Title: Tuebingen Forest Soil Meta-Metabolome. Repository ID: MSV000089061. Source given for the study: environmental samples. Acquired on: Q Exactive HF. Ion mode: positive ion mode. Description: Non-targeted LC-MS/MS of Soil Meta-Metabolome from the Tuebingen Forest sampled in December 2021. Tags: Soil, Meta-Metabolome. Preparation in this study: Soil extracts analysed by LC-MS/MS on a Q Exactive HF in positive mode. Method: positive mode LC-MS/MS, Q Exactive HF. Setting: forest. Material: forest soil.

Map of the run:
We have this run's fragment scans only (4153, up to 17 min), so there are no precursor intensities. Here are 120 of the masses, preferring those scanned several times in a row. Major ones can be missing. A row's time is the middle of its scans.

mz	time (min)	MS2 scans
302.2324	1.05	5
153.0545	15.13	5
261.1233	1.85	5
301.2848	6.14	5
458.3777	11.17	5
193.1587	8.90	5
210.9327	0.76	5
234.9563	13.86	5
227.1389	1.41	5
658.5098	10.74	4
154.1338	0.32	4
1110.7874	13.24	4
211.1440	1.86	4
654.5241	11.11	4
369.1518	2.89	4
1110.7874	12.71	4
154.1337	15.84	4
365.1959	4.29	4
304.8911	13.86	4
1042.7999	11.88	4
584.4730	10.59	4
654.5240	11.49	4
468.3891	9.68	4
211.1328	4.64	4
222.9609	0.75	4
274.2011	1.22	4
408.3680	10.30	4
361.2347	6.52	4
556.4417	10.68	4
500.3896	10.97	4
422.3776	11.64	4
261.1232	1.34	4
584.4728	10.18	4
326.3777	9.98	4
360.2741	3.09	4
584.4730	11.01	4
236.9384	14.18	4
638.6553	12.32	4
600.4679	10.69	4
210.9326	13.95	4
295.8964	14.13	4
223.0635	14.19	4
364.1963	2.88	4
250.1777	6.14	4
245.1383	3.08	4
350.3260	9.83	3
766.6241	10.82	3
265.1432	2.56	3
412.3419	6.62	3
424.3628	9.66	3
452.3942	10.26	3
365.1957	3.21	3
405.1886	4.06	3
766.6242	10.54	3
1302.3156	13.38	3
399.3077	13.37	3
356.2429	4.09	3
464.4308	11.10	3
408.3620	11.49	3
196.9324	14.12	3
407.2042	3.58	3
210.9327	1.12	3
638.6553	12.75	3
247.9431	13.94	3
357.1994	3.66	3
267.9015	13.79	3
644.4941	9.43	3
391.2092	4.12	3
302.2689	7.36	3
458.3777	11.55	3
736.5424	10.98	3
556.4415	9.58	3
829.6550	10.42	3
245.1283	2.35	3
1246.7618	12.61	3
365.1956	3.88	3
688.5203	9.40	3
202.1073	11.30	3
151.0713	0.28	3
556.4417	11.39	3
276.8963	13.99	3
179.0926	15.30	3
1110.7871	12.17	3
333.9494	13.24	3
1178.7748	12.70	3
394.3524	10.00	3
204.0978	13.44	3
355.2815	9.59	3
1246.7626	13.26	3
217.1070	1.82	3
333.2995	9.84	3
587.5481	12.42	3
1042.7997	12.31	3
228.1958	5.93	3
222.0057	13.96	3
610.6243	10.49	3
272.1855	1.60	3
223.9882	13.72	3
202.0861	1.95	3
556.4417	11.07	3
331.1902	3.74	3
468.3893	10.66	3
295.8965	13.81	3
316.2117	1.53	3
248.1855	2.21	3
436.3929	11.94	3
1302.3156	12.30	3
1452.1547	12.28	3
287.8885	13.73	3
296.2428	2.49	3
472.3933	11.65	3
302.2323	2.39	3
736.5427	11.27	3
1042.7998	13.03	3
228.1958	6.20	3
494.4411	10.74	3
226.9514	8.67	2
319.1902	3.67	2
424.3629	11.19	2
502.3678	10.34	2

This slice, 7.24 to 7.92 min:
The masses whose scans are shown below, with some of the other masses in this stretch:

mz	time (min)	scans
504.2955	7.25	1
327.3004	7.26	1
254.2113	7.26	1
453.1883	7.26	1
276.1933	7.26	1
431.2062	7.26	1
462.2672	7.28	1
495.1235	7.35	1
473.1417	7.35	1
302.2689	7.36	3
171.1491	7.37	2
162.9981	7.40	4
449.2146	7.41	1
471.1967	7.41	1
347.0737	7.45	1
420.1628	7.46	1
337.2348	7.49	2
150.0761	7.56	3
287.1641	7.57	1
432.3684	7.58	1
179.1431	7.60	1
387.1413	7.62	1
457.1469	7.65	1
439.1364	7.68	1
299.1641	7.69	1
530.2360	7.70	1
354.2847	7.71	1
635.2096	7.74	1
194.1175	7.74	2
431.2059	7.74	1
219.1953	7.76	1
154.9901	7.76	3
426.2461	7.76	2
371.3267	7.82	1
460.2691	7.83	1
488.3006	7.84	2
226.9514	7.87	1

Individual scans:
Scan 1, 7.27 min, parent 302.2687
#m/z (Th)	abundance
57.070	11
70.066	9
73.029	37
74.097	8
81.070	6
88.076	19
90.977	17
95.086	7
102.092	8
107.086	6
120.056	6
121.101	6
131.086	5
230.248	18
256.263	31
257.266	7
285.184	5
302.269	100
Composition C17H36NO3+; not identified further.
Annotated peaks:
  302.269 C17H36NO3+ (precursor)
  230.248 C14H32NO+ (loss of C3H4O2)
  131.086 C10H11+
  121.101 C9H13+
  107.086 C8H11+
  102.092 C5H12NO+
  95.086 C7H11+
  88.076 C4H10NO+
  81.070 C6H9+
  74.097 C4H12N+
  73.029 C3H5O2+
  70.066 C4H8N+
  57.070 C4H9+

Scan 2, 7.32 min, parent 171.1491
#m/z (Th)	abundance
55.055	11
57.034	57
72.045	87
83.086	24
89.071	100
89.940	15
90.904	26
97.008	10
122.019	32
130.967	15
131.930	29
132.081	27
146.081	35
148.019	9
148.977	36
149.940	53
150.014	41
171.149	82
C9H19N2O+; most likely C9H18N2O as [M+H]+. No structure assigned.

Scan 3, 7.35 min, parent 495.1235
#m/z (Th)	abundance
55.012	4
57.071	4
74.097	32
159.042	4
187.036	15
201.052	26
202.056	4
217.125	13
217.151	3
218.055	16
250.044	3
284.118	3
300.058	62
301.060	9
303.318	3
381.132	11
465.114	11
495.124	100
Losses from the precursor: CH2O to 465.114. Low-mass fragments fit 74.097 C4H12N+. Formula: undetermined. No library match.

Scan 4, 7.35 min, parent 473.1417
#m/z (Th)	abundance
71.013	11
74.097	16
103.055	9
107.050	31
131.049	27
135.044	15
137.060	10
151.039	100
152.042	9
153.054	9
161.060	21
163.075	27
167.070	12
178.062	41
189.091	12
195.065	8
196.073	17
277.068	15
Ion formula probably C22H26NaO10+. This ion alone may not settle the call.
Annotated peaks:
  277.068 C12H14NaO6+
  196.073 C10H12O4+•
  195.065 C10H11O4+
  189.091 C12H13O2+
  178.062 C10H10O3+•
  167.070 C9H11O3+
  163.075 C10H11O2+
  161.060 C10H9O2+
  153.054 C8H9O3+
  151.039 C8H7O3+
  137.060 C8H9O2+
  135.044 C8H7O2+
  131.049 C9H7O+
  107.050 C7H7O+
  103.055 C8H7+
  71.013 C3H3O2+

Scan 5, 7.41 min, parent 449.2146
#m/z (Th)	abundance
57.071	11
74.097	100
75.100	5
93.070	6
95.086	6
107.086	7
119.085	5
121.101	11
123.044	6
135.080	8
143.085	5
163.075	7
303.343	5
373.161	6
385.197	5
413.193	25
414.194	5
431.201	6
Ion formula probably C22H34NaO8+. This ion alone may not settle the call. Much of the strong signal is not assigned to this ion.

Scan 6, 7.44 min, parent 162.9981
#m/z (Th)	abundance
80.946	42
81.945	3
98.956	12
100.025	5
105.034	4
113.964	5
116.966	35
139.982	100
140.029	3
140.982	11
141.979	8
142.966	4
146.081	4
Likely inorganic or metal-containing ion.

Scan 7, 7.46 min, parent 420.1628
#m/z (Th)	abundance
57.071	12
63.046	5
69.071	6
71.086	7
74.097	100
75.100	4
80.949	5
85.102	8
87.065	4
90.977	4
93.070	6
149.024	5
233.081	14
Low-mass fragments fit 93.070 C7H9+, 85.102 C6H13+, 74.097 C4H12N+, 71.086 C5H11+. Ranked ion formulas (unconfirmed): C19H27NNaO8+ 0.37. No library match.

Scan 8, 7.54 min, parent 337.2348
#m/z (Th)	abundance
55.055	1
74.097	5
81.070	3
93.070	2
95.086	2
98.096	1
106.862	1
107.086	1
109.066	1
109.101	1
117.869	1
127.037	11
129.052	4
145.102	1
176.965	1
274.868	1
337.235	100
Ion formula probably C18H34NaO4+.
Annotated peaks:
  337.235 C18H34NaO4+ (precursor)
  145.102 C11H13+
  129.052 C4H10NaO3+
  127.037 C4H8NaO3+
  109.101 C8H13+
  109.066 C7H9O+
  107.086 C8H11+
  95.086 C7H11+
  93.070 C7H9+
  81.070 C6H9+
  55.055 C4H7+

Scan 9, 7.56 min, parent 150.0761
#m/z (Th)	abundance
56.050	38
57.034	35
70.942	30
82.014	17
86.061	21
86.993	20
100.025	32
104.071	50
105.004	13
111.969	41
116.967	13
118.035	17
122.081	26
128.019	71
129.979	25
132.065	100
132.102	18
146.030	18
C5H12NO4+; most likely C5H11NO4 as [M+H]+. No structure assigned. Much of the strong signal is not assigned to this ion.

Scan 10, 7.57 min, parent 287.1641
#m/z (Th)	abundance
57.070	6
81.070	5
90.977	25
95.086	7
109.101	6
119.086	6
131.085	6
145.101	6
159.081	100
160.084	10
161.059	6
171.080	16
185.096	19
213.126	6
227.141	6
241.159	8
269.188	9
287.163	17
C18H23O3+; most likely C18H22O3 as [M+H]+. No structure assigned.
Annotated peaks:
  287.163 C18H23O3+ (precursor)
  241.159 C17H21O+ (loss of CH2O2)
  185.096 C13H13O+
  171.080 C12H11O+
  159.081 C11H11O+
  145.101 C11H13+
  131.085 C10H11+
  119.086 C9H11+
  109.101 C8H13+
  95.086 C7H11+
  81.070 C6H9+
  57.070 C4H9+
Possible structures (probability):
  Cc1ccc2c(c1)C(=O)CC1C(C)(C(=O)O)CCCC21C as [M+H]+, p=0.07
  CC1(C(=O)O)CCCC2(C)c3cc(O)c(CO)cc3CCC12 as [M+H-H2O]+, p=0.04
  other, p=0.89

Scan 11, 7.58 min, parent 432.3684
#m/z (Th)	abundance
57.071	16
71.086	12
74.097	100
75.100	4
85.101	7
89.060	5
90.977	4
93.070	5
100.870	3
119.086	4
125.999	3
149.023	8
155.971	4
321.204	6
Ion formula probably C24H50NO5+.
Annotated peaks:
  93.070 C7H9+
  85.101 C6H13+
  74.097 C4H12N+
  71.086 C5H11+
  57.071 C4H9+

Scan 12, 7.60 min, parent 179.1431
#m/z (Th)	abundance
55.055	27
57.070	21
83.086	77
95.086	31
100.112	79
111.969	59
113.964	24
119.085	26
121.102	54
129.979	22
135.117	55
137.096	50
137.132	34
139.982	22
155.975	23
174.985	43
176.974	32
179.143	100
C12H19O+; most likely C12H18O as [M+H]+. No structure assigned.
Annotated peaks:
  179.143 C12H19O+ (precursor)
  137.132 C10H17+ (loss of C2H2O)
  137.096 C9H13O+ (loss of C3H6)
  135.117 C10H15+ (loss of C2H4O)
  121.102 C9H13+ (loss of C3H6O)
  119.085 C9H11+ (loss of C3H8O)
  95.086 C7H11+ (loss of C5H8O)
  83.086 C6H11+ (loss of C6H8O)
  57.070 C4H9+
  55.055 C4H7+

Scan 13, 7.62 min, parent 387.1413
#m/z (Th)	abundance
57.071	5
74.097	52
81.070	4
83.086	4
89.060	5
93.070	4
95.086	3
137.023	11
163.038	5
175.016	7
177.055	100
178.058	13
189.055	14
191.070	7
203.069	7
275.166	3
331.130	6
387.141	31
Low-mass fragments fit 137.023 C7H5O3+, 89.060 C4H9O2+, 74.097 C4H12N+. Formula: undetermined. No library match.

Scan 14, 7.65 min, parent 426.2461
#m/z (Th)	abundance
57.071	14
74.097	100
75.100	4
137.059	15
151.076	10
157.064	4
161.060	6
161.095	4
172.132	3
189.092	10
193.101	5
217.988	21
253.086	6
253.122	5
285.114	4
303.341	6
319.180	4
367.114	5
Ion formula probably C20H37NNaO7+. This ion alone may not settle the call.
Annotated peaks:
  193.101 C15H13+
  189.092 C12H13O2+
  161.060 C10H9O2+
  151.076 C9H11O2+
  137.059 C8H9O2+
  74.097 C4H12N+
  57.071 C4H9+

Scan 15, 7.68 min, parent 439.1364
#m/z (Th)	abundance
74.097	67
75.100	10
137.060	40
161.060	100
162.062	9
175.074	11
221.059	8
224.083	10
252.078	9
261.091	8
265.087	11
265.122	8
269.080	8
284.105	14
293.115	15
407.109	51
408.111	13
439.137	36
Low-mass fragments fit 74.097 C4H12N+. Formula: undetermined. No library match.

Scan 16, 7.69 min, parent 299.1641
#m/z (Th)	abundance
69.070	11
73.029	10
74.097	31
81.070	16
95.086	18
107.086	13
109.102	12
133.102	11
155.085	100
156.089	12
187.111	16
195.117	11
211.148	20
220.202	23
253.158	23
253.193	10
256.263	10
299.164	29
Composition C19H23O3+; not identified further.
Annotated peaks:
  299.164 C19H23O3+ (precursor)
  253.158 C18H21O+ (loss of CH2O2)
  195.117 C15H15+
  187.111 C13H15O+
  155.085 C12H11+
  133.102 C10H13+
  109.102 C8H13+
  107.086 C8H11+
  95.086 C7H11+
  81.070 C6H9+
  73.029 C3H5O2+
  69.070 C5H9+

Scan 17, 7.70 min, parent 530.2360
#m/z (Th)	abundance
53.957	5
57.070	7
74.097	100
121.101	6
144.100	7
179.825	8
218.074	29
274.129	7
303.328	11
Low-mass fragments fit 121.101 C9H13+, 74.097 C4H12N+, 57.070 C4H9+. Ranked ion formulas (unconfirmed): C21H41NO12P+ 0.40. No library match.

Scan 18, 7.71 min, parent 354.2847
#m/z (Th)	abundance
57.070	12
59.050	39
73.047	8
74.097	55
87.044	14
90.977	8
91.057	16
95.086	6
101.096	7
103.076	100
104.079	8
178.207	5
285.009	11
Ion formula probably C17H40NO6+.
Annotated peaks:
  103.076 C5H11O2+
  101.096 C6H13O+
  95.086 C7H11+
  87.044 C4H7O2+
  59.050 C3H7O+
  57.070 C4H9+

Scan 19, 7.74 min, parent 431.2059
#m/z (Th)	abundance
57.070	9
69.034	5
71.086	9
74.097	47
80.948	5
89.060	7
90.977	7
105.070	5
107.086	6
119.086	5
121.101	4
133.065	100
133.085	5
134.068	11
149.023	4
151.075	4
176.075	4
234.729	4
Low-mass fragments fit 133.065 C9H9O+, 107.086 C8H11+, 89.060 C4H9O2+, 74.097 C4H12N+, 71.086 C5H11+, 57.070 C4H9+. Formula: undetermined. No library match.

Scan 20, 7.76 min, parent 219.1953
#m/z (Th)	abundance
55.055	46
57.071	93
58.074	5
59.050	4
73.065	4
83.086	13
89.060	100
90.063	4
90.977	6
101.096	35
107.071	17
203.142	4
Tentatively 1-[2-(2-butoxyethoxy)ethoxy]butane, CCCCOCCOCCOCCCC (C12H26O3, [M+H]+).
Annotated peaks:
  107.071 C4H11O3+
  101.096 C6H13O+
  83.086 C6H11+
  73.065 C4H9O+
  59.050 C3H7O+
  57.071 C4H9+
  55.055 C4H7+
Possible structures for C12H26O3 [M+H]+ (probability):
  1-[2-(2-butoxyethoxy)ethoxy]butane, CCCCOCCOCCOCCCC, p=0.69
  other, p=0.31

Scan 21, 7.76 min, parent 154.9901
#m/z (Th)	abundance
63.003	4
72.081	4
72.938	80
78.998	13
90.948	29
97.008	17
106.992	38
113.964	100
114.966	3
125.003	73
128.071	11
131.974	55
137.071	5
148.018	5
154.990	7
Likely iron adduct ion: FeC4H7N2O+.

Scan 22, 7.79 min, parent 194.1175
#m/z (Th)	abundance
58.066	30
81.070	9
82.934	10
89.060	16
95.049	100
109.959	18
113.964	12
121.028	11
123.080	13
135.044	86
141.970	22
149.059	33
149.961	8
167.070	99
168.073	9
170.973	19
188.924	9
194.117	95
C11H16NO2+; most likely C11H15NO2 as [M+H]+. No structure assigned.
Annotated peaks:
  194.117 C11H16NO2+ (precursor)
  149.059 C9H9O2+ (loss of C2H7N)
  135.044 C8H7O2+ (loss of C3H9N)
  123.080 C8H11O+ (loss of C3H5NO)
  121.028 C7H5O2+ (loss of C4H11N)
  95.049 C6H7O+ (loss of C5H9NO)
  81.070 C6H9+
  58.066 C3H8N+

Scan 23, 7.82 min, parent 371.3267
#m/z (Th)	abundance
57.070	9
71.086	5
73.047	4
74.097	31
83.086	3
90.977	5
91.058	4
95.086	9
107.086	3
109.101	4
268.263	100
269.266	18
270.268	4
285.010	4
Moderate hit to Myristamidopropyl betaine, CCCCCCCCCCCCCC(=O)NCCC[N+](C)(C)CC(=O)O; C21H43N2O3 as [M]+. The formula is firmer than the structure. The spectrum does not place double bonds or branches.
Annotated peaks:
  268.263 C17H34NO+
  109.101 C8H13+
  95.086 C7H11+
  83.086 C6H11+
  71.086 C5H11+
  57.070 C4H9+

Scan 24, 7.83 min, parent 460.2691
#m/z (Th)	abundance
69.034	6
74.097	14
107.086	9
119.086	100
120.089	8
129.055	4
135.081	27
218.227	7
Ranked ion formulas (unconfirmed): C26H38NO6+ 0.77. Under C26H38NO6+: fragments: 135.081 C9H11O+, 119.086 C9H11+, 107.086 C8H11+, 74.097 C4H12N+, 69.034 C4H5O+. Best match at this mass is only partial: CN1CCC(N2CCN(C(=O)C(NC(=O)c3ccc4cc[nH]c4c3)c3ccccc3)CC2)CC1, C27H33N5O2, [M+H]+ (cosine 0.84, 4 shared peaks).

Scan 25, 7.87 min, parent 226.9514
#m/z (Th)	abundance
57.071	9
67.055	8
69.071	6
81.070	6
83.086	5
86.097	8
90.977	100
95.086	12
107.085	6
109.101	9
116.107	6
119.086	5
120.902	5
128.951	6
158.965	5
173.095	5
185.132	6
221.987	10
Likely salt cluster ion.

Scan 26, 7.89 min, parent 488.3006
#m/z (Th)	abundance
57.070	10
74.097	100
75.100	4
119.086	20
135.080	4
Ion formula probably C28H42NO6+. A better scan would help confirm this.
Annotated peaks:
  135.080 C9H11O+
  119.086 C9H11+
  57.070 C4H9+

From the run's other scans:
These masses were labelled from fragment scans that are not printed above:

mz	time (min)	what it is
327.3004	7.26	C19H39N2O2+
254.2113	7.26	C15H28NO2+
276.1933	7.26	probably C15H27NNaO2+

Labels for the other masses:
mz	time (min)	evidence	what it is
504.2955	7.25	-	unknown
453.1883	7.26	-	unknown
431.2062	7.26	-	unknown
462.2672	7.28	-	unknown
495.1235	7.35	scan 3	unknown
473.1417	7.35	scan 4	tentatively C22H26NaO10+
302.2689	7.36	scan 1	C17H36NO3+
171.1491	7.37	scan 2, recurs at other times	probably C9H18N2O [M+H]+ (perhaps background, or a peak's tail)
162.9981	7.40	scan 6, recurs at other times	probably an inorganic or metal-containing ion (perhaps background, or a peak's tail)
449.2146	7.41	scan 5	tentatively C22H34NaO8+ (the spectrum may be mixed)
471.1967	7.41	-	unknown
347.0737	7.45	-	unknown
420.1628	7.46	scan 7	unknown
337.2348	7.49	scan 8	tentatively C18H34NaO4+
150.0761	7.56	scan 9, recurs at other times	probably C5H11NO4 [M+H]+ (the spectrum may be mixed) (perhaps background, or a peak's tail)
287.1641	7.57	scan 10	probably C18H22O3 [M+H]+
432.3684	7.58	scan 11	tentatively C24H50NO5+
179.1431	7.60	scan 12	probably C12H18O [M+H]+
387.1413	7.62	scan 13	unknown
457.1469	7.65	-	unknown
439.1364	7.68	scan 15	unknown
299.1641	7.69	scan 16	C19H23O3+
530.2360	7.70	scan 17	unknown
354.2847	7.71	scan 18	tentatively C17H40NO6+
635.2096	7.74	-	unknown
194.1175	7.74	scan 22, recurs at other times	probably C11H15NO2 [M+H]+ (perhaps background, or a peak's tail)
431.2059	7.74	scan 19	unknown
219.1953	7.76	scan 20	tentatively 1-[2-(2-butoxyethoxy)ethoxy]butane, C12H26O3 [M+H]+, usually a lab contaminant
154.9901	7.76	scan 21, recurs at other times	probably an iron adduct ion (perhaps background, or a peak's tail)
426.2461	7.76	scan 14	tentatively C20H37NNaO7+
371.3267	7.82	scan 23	tentatively Myristamidopropyl betaine or an isomer, C21H43N2O3 [M]+, usually a lab contaminant
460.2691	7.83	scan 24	unknown
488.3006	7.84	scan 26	tentatively C28H42NO6+
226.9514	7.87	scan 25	probably a salt cluster ion